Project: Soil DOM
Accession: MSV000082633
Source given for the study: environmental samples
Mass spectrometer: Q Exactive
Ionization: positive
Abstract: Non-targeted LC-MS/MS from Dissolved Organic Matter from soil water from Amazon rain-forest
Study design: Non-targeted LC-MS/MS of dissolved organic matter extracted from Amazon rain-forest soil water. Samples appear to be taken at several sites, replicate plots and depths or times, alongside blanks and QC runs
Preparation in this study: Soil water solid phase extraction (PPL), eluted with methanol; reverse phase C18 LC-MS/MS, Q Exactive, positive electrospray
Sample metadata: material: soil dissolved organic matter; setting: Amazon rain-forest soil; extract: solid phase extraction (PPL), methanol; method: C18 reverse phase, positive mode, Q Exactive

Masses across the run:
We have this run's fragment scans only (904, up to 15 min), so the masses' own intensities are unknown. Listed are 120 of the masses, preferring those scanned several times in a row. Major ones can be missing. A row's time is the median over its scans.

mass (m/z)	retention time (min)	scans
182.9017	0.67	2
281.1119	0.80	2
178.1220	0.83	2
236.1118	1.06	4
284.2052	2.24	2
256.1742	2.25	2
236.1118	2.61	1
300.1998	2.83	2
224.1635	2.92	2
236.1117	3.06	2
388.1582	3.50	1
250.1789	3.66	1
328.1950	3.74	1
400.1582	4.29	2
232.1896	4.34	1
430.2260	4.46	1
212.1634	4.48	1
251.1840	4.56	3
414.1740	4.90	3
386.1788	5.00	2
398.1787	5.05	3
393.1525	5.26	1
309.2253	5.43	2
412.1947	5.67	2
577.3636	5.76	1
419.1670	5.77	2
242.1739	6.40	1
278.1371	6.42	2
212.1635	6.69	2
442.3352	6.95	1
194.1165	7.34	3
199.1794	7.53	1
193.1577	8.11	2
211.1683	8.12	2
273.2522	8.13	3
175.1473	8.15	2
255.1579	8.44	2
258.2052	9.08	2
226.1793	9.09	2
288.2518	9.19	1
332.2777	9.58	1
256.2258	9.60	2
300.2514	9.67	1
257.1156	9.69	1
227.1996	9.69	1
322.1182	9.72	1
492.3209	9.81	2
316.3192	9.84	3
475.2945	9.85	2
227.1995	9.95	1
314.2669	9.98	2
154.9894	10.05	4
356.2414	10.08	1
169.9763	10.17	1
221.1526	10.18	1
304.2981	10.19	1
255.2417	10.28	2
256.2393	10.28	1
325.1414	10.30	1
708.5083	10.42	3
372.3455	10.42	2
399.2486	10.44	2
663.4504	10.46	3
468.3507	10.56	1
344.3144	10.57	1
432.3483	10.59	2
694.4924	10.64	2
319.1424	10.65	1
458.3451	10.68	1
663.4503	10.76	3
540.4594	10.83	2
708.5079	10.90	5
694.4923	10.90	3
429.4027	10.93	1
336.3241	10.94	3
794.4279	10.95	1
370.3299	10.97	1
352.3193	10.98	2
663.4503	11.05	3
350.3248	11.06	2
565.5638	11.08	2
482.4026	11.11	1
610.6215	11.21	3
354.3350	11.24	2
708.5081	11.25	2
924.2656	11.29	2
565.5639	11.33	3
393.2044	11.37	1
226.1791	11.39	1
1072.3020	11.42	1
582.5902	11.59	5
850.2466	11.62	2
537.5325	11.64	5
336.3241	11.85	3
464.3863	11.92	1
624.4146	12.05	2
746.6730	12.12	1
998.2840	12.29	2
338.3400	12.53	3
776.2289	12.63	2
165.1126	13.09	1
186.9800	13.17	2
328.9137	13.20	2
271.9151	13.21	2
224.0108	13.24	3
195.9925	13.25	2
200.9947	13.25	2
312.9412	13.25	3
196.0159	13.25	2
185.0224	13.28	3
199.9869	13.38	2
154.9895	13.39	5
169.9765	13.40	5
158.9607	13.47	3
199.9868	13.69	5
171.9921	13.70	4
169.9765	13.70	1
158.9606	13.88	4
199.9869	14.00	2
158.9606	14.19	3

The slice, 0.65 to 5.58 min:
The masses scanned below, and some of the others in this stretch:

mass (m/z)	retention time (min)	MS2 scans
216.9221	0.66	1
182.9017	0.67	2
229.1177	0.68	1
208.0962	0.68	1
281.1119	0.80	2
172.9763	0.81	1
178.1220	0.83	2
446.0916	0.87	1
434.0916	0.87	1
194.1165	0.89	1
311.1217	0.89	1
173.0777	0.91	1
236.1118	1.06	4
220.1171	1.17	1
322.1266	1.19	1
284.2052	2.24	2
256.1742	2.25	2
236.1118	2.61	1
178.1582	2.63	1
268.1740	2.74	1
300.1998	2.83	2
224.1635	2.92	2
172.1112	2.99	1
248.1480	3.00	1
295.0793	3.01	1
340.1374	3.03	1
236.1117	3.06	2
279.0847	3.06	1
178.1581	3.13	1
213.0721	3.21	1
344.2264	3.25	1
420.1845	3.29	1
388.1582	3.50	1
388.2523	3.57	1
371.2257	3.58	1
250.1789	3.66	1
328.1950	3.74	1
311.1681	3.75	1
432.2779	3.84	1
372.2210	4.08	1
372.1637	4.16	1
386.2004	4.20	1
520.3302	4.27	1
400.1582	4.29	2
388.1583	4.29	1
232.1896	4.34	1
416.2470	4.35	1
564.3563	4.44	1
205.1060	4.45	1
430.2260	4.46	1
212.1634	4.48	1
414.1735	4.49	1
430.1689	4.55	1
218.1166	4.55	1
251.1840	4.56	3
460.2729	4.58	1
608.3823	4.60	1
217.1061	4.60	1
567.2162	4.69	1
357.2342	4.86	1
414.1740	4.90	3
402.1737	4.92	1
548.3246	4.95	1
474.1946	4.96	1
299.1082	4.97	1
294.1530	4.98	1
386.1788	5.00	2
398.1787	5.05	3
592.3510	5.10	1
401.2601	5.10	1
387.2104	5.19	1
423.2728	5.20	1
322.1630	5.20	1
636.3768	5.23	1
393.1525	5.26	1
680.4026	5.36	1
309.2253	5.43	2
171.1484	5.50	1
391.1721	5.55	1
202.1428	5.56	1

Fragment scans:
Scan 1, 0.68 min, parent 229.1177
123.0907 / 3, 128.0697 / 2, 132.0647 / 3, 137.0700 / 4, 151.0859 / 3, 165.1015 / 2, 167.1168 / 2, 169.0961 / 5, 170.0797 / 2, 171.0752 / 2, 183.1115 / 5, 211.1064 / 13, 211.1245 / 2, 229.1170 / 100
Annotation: Ion formula probably C10H17N2O4+. Confidence 0.84.
Peak formulas, by exact mass: 229.1170 C10H17N2O4+ precursor; 211.1064 C10H15N2O3+; 183.1115 C9H15N2O2+; 171.0752 C7H11N2O3+; 170.0797 C8H12NO3+; 169.0961 C8H13N2O2+; 167.1168 C9H15N2O+; 165.1015 C9H13N2O+; 151.0859 C8H11N2O+; 137.0700 C7H9N2O+; 132.0647 C5H10NO3+; 128.0697 C6H10NO2+; 123.0907 C7H11N2+
Ranked candidates: 14% 2,4-diacetamido-2,4,6-trideoxy-altrose, CC(=O)NC1C(C)OC(O)C(NC(C)=O)C1O as [M+H-H2O]+; 5% Ophiocoramide, COC(C)C1NC(=O)C2(O)CCCN2C1=O as [M+H]+; 81% not listed

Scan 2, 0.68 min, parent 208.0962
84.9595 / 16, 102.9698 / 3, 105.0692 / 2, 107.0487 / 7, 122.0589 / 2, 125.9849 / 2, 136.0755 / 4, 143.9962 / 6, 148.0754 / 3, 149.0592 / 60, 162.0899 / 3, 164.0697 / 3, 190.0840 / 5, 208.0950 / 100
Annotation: Ion formula C11H14NO3+; adduct and structure open. Confidence 0.98.
Peak formulas, by exact mass: 208.0950 C11H14NO3+ precursor; 164.0697 C9H10NO2+; 162.0899 C10H12NO+; 149.0592 C9H9O2+; 148.0754 C9H10NO+; 136.0755 C8H10NO+; 107.0487 C7H7O+

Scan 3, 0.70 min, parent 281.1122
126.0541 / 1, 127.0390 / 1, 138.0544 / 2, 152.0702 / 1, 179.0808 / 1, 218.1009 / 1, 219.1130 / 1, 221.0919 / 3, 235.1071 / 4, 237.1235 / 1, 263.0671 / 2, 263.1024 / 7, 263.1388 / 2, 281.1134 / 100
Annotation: Ion formula C13H17N2O5+; adduct and structure open. Confidence 0.98.
Peak formulas, by exact mass: 281.1134 C13H17N2O5+ precursor; 263.1024 C13H15N2O4+; 235.1071 C12H15N2O3+; 221.0919 C11H13N2O3+; 179.0808 C9H11N2O2+; 152.0702 C8H10NO2+; 138.0544 C7H8NO2+; 127.0390 C6H7O3+; 126.0541 C6H8NO2+

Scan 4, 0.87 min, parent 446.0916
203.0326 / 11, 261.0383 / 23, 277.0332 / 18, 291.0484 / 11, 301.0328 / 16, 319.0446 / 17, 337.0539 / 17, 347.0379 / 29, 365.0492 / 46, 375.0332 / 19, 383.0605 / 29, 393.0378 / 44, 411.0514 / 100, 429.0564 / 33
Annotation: Not annotated.

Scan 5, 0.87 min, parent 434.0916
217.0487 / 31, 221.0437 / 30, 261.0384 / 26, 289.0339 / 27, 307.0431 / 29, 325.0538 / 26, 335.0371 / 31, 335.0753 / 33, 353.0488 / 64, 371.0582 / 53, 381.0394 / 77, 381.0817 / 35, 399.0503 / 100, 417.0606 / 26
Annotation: No annotation.

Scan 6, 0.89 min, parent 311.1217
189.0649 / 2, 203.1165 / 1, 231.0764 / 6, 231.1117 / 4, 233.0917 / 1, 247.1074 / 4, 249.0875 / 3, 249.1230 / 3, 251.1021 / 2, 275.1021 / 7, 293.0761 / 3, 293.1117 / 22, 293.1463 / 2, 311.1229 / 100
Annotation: Likely formula C14H18N2O6 ([M+H]+, ion C14H19N2O6+). Confidence 0.88.
Peak formulas, by exact mass: 311.1229 C14H19N2O6+ precursor; 293.1117 C14H17N2O5+; 275.1021 C14H15N2O4+; 251.1021 C12H15N2O4+; 249.1230 C13H17N2O3+; 247.1074 C13H15N2O3+; 233.0917 C12H13N2O3+; 231.1117 C13H15N2O2+; 203.1165 C12H15N2O+; 189.0649 C10H9N2O2+
Ranked candidates for C14H18N2O6 [M+H]+: 14% O=C(O)CCCNC1=CC(=O)C(NCCCC(=O)O)=CC1=O; 6% O=C(O)CCCCNC=CC1=CC(C(=O)O)=NC(C(=O)O)C1 (in silico); 80% not listed

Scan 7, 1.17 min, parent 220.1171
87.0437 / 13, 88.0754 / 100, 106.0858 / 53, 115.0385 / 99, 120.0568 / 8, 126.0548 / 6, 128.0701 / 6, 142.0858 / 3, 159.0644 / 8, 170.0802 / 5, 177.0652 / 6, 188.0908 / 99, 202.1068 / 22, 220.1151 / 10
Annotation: Likely formula C9H17NO5 ([M+H]+, ion C9H18NO5+). Confidence 0.99.
Peak formulas, by exact mass: 220.1151 C9H18NO5+ precursor; 202.1068 C9H16NO4+; 188.0908 C8H14NO4+; 170.0802 C8H12NO3+; 159.0644 C7H11O4+; 128.0701 C6H10NO2+; 126.0548 C6H8NO2+; 115.0385 C5H7O3+; 106.0858 C4H12NO2+; 88.0754 C4H10NO+; 87.0437 C4H7O2+
Ranked candidates for C9H17NO5 [M+H]+: 41% methyl 4-[bis(2-hydroxyethyl)amino]-4-oxobutanoate, COC(=O)CCC(=O)N(CCO)CCO; 59% not listed

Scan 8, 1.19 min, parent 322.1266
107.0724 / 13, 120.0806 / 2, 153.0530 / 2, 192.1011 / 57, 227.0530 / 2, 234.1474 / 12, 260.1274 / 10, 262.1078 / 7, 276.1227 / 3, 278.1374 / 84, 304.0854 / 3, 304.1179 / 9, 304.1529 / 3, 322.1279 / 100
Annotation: Ion formula C16H20NO6+; adduct and structure open. Confidence 0.99.
Peak formulas, by exact mass: 322.1279 C16H20NO6+ precursor; 278.1374 C15H20NO4+; 260.1274 C15H18NO3+; 234.1474 C14H20NO2+; 192.1011 C11H14NO2+; 107.0724 C7H9N+•

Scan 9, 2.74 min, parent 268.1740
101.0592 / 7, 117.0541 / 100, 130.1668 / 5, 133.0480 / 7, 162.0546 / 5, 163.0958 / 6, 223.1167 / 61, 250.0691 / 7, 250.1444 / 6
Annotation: Likely formula C11H22O6 ([M+NH4]+, ion C11H26NO6+). Confidence 0.91.
Peak formulas, by exact mass: 223.1167 C9H19O6+; 163.0958 C7H15O4+; 133.0480 C5H9O4+; 117.0541 C5H9O3+; 101.0592 C5H9O2+

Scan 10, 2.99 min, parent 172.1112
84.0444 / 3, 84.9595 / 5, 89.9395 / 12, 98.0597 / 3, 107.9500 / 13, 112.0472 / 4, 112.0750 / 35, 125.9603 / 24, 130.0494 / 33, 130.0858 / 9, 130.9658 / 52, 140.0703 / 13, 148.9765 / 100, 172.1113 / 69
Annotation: Reads as inorganic or metal-containing ion. Confidence 0.80.

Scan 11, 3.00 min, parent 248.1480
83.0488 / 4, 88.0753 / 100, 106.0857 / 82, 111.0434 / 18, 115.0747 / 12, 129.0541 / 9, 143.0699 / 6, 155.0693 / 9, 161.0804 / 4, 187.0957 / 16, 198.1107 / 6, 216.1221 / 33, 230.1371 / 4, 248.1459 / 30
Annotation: Likely formula C11H21NO5 ([M+H]+, ion C11H22NO5+). Confidence 1.00.
Peak formulas, by exact mass: 248.1459 C11H22NO5+ precursor; 230.1371 C11H20NO4+; 216.1221 C10H18NO4+; 198.1107 C10H16NO3+; 187.0957 C9H15O4+; 161.0804 C7H13O4+; 155.0693 C8H11O3+; 143.0699 C7H11O3+; 129.0541 C6H9O3+; 115.0747 C6H11O2+; 111.0434 C6H7O2+; 106.0857 C4H12NO2+; 88.0753 C4H10NO+
Ranked candidates for C11H21NO5 [M+H]+: 8% 7-[bis(2-hydroxyethyl)amino]-7-oxoheptanoic acid, O=C(O)CCCCCC(=O)N(CCO)CCO; 6% O=C(O)CCCCCC(=O)OCCNCCO (in silico); 86% not listed

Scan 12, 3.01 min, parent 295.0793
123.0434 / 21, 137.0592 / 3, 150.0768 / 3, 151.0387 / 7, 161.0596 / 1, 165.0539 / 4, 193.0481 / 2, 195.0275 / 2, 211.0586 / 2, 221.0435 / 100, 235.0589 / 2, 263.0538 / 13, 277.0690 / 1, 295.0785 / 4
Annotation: Ion formula C14H15O7+; adduct and structure open. Confidence 0.94.
Peak formulas, by exact mass: 295.0785 C14H15O7+ precursor; 263.0538 C13H11O6+; 221.0435 C11H9O5+; 151.0387 C8H7O3+; 123.0434 C7H7O2+

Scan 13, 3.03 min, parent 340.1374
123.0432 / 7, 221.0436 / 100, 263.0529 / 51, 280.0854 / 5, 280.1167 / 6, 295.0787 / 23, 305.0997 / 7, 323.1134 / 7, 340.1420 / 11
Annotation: Likely formula C16H18O7 ([M+NH4]+, ion C16H22NO7+). Confidence 0.92.
Peak formulas, by exact mass: 305.0997 C16H17O6+; 280.1167 C14H18NO5+; 263.0529 C13H11O6+; 221.0436 C11H9O5+; 123.0432 C7H7O2+

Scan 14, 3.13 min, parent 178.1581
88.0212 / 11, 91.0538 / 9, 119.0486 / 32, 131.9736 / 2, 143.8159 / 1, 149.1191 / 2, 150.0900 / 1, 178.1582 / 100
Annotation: Ion formula probably C12H20N+.

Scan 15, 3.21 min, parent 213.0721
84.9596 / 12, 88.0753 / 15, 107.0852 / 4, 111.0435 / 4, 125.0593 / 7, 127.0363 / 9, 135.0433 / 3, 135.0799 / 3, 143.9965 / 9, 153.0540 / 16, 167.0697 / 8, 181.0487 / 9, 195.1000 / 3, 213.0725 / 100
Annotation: Ion formula probably C8H14NaO5+. This spectrum alone may not be enough to confirm it.

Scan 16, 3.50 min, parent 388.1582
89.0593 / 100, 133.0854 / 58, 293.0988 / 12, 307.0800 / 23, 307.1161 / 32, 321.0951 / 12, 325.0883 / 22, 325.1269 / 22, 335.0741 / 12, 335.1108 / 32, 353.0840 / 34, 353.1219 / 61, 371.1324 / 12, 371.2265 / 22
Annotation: Likely formula C17H22O9 ([M+NH4]+, ion C17H26NO9+). Confidence 0.96.
Peak formulas, by exact mass: 371.1324 C17H23O9+; 353.1219 C17H21O8+; 335.1108 C17H19O7+; 325.1269 C16H21O7+; 321.0951 C16H17O7+; 307.1161 C16H19O6+; 307.0800 C15H15O7+; 133.0854 C6H13O3+; 89.0593 C4H9O2+

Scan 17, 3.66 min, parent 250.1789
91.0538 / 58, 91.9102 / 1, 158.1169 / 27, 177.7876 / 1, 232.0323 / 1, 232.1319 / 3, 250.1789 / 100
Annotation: Likely formula C15H24NO2 ([M]+, ion C15H24NO2+). Confidence 0.91.
Peak formulas, by exact mass: 250.1789 C15H24NO2+ precursor; 158.1169 C8H16NO2+; 91.0538 C7H7+
Ranked candidates: 21% C[N+](C)(CCCCCC(=O)O)Cc1ccccc1 as [M]+ (in silico); 3% 8-(benzylamino)octanoic acid, O=C(O)CCCCCCCNCc1ccccc1 as [M+H]+; 76% not listed

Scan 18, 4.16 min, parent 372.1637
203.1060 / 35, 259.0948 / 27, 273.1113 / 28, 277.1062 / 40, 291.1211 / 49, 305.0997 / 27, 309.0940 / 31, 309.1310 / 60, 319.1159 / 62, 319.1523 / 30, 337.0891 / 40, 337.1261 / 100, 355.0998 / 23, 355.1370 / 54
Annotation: Likely formula C17H22O8 ([M+NH4]+, ion C17H26NO8+). Confidence 0.90.
Peak formulas, by exact mass: 355.1370 C17H23O8+; 337.1261 C17H21O7+; 319.1159 C17H19O6+; 309.1310 C16H21O6+; 305.0997 C16H17O6+; 291.1211 C16H19O5+; 277.1062 C15H17O5+; 273.1113 C16H17O4+; 259.0948 C15H15O4+; 203.1060 C13H15O2+

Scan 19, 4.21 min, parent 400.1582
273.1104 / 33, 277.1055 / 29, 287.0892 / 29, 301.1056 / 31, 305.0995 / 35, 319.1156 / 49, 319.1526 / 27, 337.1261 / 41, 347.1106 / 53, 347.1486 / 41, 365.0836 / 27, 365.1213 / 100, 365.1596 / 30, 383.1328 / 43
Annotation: Likely formula C18H22O9 ([M+NH4]+, ion C18H26NO9+). Confidence 0.94.
Peak formulas, by exact mass: 383.1328 C18H23O9+; 365.1213 C18H21O8+; 347.1106 C18H19O7+; 337.1261 C17H21O7+; 319.1156 C17H19O6+; 301.1056 C17H17O5+; 287.0892 C16H15O5+; 277.1055 C15H17O5+; 273.1104 C16H17O4+

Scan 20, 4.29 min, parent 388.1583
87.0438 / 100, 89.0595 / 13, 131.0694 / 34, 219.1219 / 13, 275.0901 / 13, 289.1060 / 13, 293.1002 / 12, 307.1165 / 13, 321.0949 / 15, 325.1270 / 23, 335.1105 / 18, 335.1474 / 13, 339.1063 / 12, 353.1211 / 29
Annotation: Likely formula C17H22O9 ([M+NH4]+, ion C17H26NO9+). Confidence 0.93.
Peak formulas, by exact mass: 353.1211 C17H21O8+; 339.1063 C16H19O8+; 335.1105 C17H19O7+; 325.1270 C16H21O7+; 321.0949 C16H17O7+; 307.1165 C16H19O6+; 293.1002 C15H17O6+; 289.1060 C16H17O5+; 275.0901 C15H15O5+; 219.1219 C10H19O5+; 131.0694 C6H11O3+; 89.0595 C4H9O2+; 87.0438 C4H7O2+

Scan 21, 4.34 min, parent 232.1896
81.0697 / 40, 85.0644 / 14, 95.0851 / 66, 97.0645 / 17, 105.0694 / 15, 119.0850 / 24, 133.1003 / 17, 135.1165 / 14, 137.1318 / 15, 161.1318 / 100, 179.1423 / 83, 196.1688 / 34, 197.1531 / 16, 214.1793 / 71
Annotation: Ion formula C12H26NO3+; adduct and structure open. Confidence 0.97.
Peak formulas, by exact mass: 214.1793 C12H24NO2+; 197.1531 C12H21O2+; 196.1688 C12H22NO+; 179.1423 C12H19O+; 161.1318 C12H17+; 137.1318 C10H17+; 135.1165 C10H15+; 133.1003 C10H13+; 119.0850 C9H11+; 105.0694 C8H9+; 97.0645 C6H9O+; 95.0851 C7H11+; 85.0644 C5H9O+; 81.0697 C6H9+

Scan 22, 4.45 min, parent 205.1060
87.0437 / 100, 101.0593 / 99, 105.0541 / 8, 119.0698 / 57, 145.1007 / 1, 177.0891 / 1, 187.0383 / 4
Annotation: Likely formula C9H16O5 ([M+H]+, ion C9H17O5+). Confidence 0.99.
Peak formulas, by exact mass: 119.0698 C5H11O3+; 105.0541 C4H9O3+; 101.0593 C5H9O2+; 87.0437 C4H7O2+

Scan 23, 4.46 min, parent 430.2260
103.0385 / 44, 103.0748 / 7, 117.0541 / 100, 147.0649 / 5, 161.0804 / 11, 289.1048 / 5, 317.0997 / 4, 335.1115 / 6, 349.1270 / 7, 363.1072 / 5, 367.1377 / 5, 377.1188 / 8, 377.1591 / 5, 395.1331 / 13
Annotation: Likely formula C17H32O11 ([M+NH4]+, ion C17H36NO11+). Confidence 0.96. Likely class: Carboxylic acids and derivatives.
Peak formulas, by exact mass: 161.0804 C7H13O4+; 147.0649 C6H11O4+; 117.0541 C5H9O3+; 103.0748 C5H11O2+; 103.0385 C4H7O3+
Ranked candidates for C17H32O11 [M+NH4]+: 44% COC(=O)COCCOCCOCCOCCOCCOCCOCC(=O)O; 56% not listed

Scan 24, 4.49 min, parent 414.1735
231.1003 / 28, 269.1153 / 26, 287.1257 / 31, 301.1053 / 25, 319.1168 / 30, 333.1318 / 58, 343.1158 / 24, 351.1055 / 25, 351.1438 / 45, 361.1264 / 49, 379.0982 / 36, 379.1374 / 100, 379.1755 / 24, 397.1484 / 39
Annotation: Likely formula C19H24O9 ([M+NH4]+, ion C19H28NO9+). Confidence 0.95.
Peak formulas, by exact mass: 397.1484 C19H25O9+; 379.1374 C19H23O8+; 361.1264 C19H21O7+; 351.1055 C17H19O8+; 343.1158 C19H19O6+; 333.1318 C18H21O6+; 319.1168 C17H19O6+; 301.1053 C17H17O5+; 287.1257 C17H19O4+; 269.1153 C17H17O3+; 231.1003 C14H15O3+

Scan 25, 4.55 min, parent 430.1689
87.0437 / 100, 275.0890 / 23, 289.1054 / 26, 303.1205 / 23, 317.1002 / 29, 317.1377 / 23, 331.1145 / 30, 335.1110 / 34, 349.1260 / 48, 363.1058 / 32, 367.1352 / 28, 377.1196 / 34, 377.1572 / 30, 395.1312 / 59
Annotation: Likely formula C19H24O10 ([M+NH4]+, ion C19H28NO10+). Confidence 0.94.
Peak formulas, by exact mass: 395.1312 C19H23O9+; 363.1058 C18H19O8+; 349.1260 C18H21O7+; 335.1110 C17H19O7+; 317.1377 C18H21O5+; 317.1002 C17H17O6+; 303.1205 C17H19O5+; 289.1054 C16H17O5+; 87.0437 C4H7O2+

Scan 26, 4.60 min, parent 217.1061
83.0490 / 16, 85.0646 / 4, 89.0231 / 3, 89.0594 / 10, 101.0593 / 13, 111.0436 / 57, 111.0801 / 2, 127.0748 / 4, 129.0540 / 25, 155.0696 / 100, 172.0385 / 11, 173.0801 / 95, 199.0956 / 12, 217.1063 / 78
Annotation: Ion formula C10H17O5+; adduct and structure open. Confidence 0.99.
Peak formulas, by exact mass: 217.1063 C10H17O5+ precursor; 199.0956 C10H15O4+; 173.0801 C8H13O4+; 155.0696 C8H11O3+; 129.0540 C6H9O3+; 111.0436 C6H7O2+; 101.0593 C5H9O2+; 89.0594 C4H9O2+; 83.0490 C5H7O+

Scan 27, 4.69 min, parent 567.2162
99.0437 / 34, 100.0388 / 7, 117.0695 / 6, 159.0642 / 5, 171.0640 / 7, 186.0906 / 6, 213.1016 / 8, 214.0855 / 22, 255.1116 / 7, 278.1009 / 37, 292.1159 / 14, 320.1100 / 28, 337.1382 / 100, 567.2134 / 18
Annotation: Formula candidates: C26H35N2O12+, score 0.20. By mass alone: 117.0695 C9H9+, 100.0388 C4H6NO2+, 99.0437 C5H7O2+.

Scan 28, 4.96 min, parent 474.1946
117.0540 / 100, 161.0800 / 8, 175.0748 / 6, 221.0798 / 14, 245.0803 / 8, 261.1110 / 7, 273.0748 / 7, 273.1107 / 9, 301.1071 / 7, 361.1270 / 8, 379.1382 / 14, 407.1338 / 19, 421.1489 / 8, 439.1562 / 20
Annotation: Ion formula probably C21H32NO11+. Confidence 0.83.
Peak formulas, by exact mass: 421.1489 C21H25O9+; 379.1382 C19H23O8+; 361.1270 C19H21O7+; 261.1110 C15H17O4+; 245.0803 C14H13O4+; 221.0798 C12H13O4+; 175.0748 C11H11O2+; 161.0800 C7H13O4+; 117.0540 C5H9O3+

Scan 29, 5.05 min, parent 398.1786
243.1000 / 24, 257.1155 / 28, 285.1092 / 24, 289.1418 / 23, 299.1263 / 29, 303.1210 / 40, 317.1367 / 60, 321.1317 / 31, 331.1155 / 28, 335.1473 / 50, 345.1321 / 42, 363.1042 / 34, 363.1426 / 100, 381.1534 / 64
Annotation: Likely formula C19H24O8 ([M+NH4]+, ion C19H28NO8+). Confidence 0.95.
Peak formulas, by exact mass: 381.1534 C19H25O8+; 363.1426 C19H23O7+; 345.1321 C19H21O6+; 335.1473 C18H23O6+; 331.1155 C18H19O6+; 321.1317 C17H21O6+; 317.1367 C18H21O5+; 303.1210 C17H19O5+; 299.1263 C18H19O4+; 289.1418 C17H21O4+; 257.1155 C16H17O3+

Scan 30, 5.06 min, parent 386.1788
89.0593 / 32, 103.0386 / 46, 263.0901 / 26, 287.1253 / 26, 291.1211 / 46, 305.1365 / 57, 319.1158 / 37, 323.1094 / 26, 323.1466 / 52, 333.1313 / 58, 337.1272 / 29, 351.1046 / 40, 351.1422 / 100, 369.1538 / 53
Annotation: Likely formula C18H24O8 ([M+NH4]+, ion C18H28NO8+). Confidence 0.96.
Peak formulas, by exact mass: 369.1538 C18H25O8+; 351.1422 C18H23O7+; 337.1272 C17H21O7+; 333.1313 C18H21O6+; 323.1466 C17H23O6+; 319.1158 C17H19O6+; 305.1365 C17H21O5+; 291.1211 C16H19O5+; 103.0386 C4H7O3+; 89.0593 C4H9O2+

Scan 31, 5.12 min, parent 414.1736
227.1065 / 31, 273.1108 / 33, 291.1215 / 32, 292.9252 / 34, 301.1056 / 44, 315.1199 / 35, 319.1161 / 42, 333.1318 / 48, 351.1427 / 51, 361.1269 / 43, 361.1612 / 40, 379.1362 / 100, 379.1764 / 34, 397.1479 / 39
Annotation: Likely formula C19H24O9 ([M+NH4]+, ion C19H28NO9+). Confidence 0.93.
Peak formulas, by exact mass: 397.1479 C19H25O9+; 379.1362 C19H23O8+; 361.1269 C19H21O7+; 351.1427 C18H23O7+; 333.1318 C18H21O6+; 319.1161 C17H19O6+; 301.1056 C17H17O5+; 291.1215 C16H19O5+; 273.1108 C16H17O4+; 227.1065 C15H15O2+

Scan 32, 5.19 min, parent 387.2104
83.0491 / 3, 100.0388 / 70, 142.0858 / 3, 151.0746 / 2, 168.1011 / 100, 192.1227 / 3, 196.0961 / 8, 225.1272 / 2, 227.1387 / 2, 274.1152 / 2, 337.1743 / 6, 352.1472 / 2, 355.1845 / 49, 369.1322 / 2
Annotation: Formula candidates: C18H31N2O7+, score 0.66. The first would be C18H30N2O7 as [M+H]+. Under C18H31N2O7+: assigned product ions: 355.1845 C17H27N2O6+, 337.1743 C17H25N2O5+, 196.0961 C10H14NO3+, 168.1011 C9H14NO2+, 100.0388 C4H6NO2+. Neutral losses: CH4O to 355.1845.

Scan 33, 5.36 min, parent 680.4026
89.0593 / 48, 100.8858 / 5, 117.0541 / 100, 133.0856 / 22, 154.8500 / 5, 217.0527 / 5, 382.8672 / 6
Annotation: [M+NH4]+ of C29H58O16; best candidate, uncertain: COC(=O)COCCOCCOCCOCCOCCOCCOCCOCCOCCOCCOCCOCCOCCO. Confidence 0.67.
Peak formulas, by exact mass: 133.0856 C6H13O3+; 117.0541 C5H9O3+; 89.0593 C4H9O2+
Ranked candidates for C29H58O16 [M+NH4]+: 67% COC(=O)COCCOCCOCCOCCOCCOCCOCCOCCOCCOCCOCCOCCOCCO; 3% O=C(O)CCOCCOCCOCCOCCOCCOCCOCCOCCOCCOCCOCCOCCOCCO; 30% not listed

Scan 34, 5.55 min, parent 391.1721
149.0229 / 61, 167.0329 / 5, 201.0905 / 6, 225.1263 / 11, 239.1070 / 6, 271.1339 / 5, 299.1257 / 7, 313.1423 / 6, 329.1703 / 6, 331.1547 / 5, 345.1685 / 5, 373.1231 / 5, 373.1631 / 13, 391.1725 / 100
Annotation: Ion formula probably C21H27O7+. A better scan would help confirm this. Confidence 0.62.
Peak formulas, by exact mass: 391.1725 C21H27O7+ precursor; 373.1631 C21H25O6+; 345.1685 C20H25O5+; 313.1423 C19H21O4+; 299.1257 C18H19O4+; 225.1263 C16H17O+; 201.0905 C13H13O2+; 167.0329 C8H7O4+; 149.0229 C8H5O3+

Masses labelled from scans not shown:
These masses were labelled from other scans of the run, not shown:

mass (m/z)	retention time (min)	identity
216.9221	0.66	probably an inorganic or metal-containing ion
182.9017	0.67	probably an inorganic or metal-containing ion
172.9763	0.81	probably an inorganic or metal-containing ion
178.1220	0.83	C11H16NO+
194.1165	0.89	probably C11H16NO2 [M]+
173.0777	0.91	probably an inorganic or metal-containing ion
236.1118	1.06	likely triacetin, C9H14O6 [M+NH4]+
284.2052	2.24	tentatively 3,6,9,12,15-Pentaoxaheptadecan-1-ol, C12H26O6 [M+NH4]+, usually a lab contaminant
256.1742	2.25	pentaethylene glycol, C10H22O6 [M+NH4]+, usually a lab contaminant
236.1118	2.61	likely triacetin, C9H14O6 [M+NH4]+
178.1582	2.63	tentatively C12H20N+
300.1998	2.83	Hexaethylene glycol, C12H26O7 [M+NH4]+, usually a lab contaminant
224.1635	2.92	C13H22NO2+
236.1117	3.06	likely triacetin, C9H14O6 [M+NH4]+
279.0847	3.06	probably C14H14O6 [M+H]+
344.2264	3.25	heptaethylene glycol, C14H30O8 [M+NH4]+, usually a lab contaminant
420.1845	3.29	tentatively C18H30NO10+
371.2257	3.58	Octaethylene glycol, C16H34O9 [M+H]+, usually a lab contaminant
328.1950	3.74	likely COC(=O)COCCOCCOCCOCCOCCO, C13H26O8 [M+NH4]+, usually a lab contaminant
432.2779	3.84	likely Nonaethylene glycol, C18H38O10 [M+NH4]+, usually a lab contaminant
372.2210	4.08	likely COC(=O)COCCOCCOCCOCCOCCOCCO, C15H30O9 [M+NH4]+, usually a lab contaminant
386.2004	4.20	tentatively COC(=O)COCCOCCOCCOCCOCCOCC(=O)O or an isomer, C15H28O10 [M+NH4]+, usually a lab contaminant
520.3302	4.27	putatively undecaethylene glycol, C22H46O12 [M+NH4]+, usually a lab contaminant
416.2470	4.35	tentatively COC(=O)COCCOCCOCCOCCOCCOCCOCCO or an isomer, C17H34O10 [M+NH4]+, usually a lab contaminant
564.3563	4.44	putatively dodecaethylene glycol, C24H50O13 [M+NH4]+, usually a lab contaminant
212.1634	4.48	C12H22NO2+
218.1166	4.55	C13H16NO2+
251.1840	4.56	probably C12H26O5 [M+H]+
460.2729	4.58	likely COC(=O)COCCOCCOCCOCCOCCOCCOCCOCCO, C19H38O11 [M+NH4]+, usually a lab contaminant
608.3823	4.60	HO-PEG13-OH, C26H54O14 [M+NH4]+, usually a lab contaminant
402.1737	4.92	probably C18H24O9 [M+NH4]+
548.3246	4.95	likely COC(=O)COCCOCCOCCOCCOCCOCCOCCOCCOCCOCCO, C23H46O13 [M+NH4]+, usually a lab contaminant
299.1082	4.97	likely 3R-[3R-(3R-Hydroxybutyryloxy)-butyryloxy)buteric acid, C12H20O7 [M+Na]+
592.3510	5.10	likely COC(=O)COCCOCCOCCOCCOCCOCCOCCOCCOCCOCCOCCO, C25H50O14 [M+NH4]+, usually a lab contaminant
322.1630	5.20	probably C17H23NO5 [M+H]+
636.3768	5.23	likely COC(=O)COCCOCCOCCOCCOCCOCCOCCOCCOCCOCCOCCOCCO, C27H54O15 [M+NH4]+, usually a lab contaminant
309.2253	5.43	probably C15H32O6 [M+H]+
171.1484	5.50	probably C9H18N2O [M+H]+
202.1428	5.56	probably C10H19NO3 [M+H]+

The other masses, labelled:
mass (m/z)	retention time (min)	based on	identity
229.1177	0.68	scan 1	tentatively C10H17N2O4+
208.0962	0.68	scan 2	C11H14NO3+
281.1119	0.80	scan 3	C13H17N2O5+
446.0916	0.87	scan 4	unassigned
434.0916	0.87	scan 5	unassigned
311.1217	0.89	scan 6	probably C14H18N2O6 [M+H]+
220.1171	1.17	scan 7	probably C9H17NO5 [M+H]+
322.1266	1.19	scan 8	C16H20NO6+
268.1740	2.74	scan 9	probably C11H22O6 [M+NH4]+
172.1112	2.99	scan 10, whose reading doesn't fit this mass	unassigned
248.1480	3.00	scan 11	probably C11H21NO5 [M+H]+
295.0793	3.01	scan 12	C14H15O7+
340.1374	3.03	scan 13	probably C16H18O7 [M+NH4]+
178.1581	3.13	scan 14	tentatively C12H20N+
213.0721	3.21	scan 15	tentatively C8H14NaO5+
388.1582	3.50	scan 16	probably C17H22O9 [M+NH4]+
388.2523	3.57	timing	probably [M+NH4]+ of the molecule that gives 371.2257 (Octaethylene glycol), usually a lab contaminant
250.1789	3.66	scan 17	probably C15H24NO2 [M]+
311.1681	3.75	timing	probably [M+H]+ of the molecule that gives 328.1950 (likely COC(=O)COCCOCCOCCOCCOCCO), usually a lab contaminant
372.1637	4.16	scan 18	probably C17H22O8 [M+NH4]+
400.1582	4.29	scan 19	probably C18H22O9 [M+NH4]+
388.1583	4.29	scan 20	probably C17H22O9 [M+NH4]+
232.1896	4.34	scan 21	C12H26NO3+
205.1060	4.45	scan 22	probably C9H16O5 [M+H]+
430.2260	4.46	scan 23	probably C17H32O11 [M+NH4]+
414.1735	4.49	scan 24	probably C19H24O9 [M+NH4]+
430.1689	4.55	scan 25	probably C19H24O10 [M+NH4]+
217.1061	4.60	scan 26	C10H17O5+
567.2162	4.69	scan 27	unassigned
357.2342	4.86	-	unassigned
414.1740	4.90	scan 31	probably C19H24O9 [M+NH4]+
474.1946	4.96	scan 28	tentatively C21H32NO11+
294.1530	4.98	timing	probably [M+NH4]+ of the molecule that gives 299.1082 (C12H20O7)
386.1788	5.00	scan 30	probably C18H24O8 [M+NH4]+
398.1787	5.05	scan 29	probably C19H24O8 [M+NH4]+
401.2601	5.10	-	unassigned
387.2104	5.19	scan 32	unassigned
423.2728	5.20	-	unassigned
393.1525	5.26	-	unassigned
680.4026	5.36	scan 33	tentatively COC(=O)COCCOCCOCCOCCOCCOCCOCCOCCOCCOCCOCCOCCOCCO, C29H58O16 [M+NH4]+, usually a lab contaminant
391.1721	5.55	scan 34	tentatively C21H27O7+

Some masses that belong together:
- At 3.58 min, 2 masses probably come from one molecule, Octaethylene glycol (C16H34O9), usually a lab contaminant: 371.2257 [M+H]+ and 388.2523 [M+NH4]+.
- At 3.74 min, 2 masses probably come from one molecule, likely COC(=O)COCCOCCOCCOCCOCCO (C13H26O8), usually a lab contaminant: 328.1950 [M+NH4]+ and 311.1681 [M+H]+.
- At 4.97 min, 2 masses probably come from one molecule, likely 3R-[3R-(3R-Hydroxybutyryloxy)-butyryloxy)buteric acid (C12H20O7): 299.1082 [M+Na]+ and 294.1530 [M+NH4]+.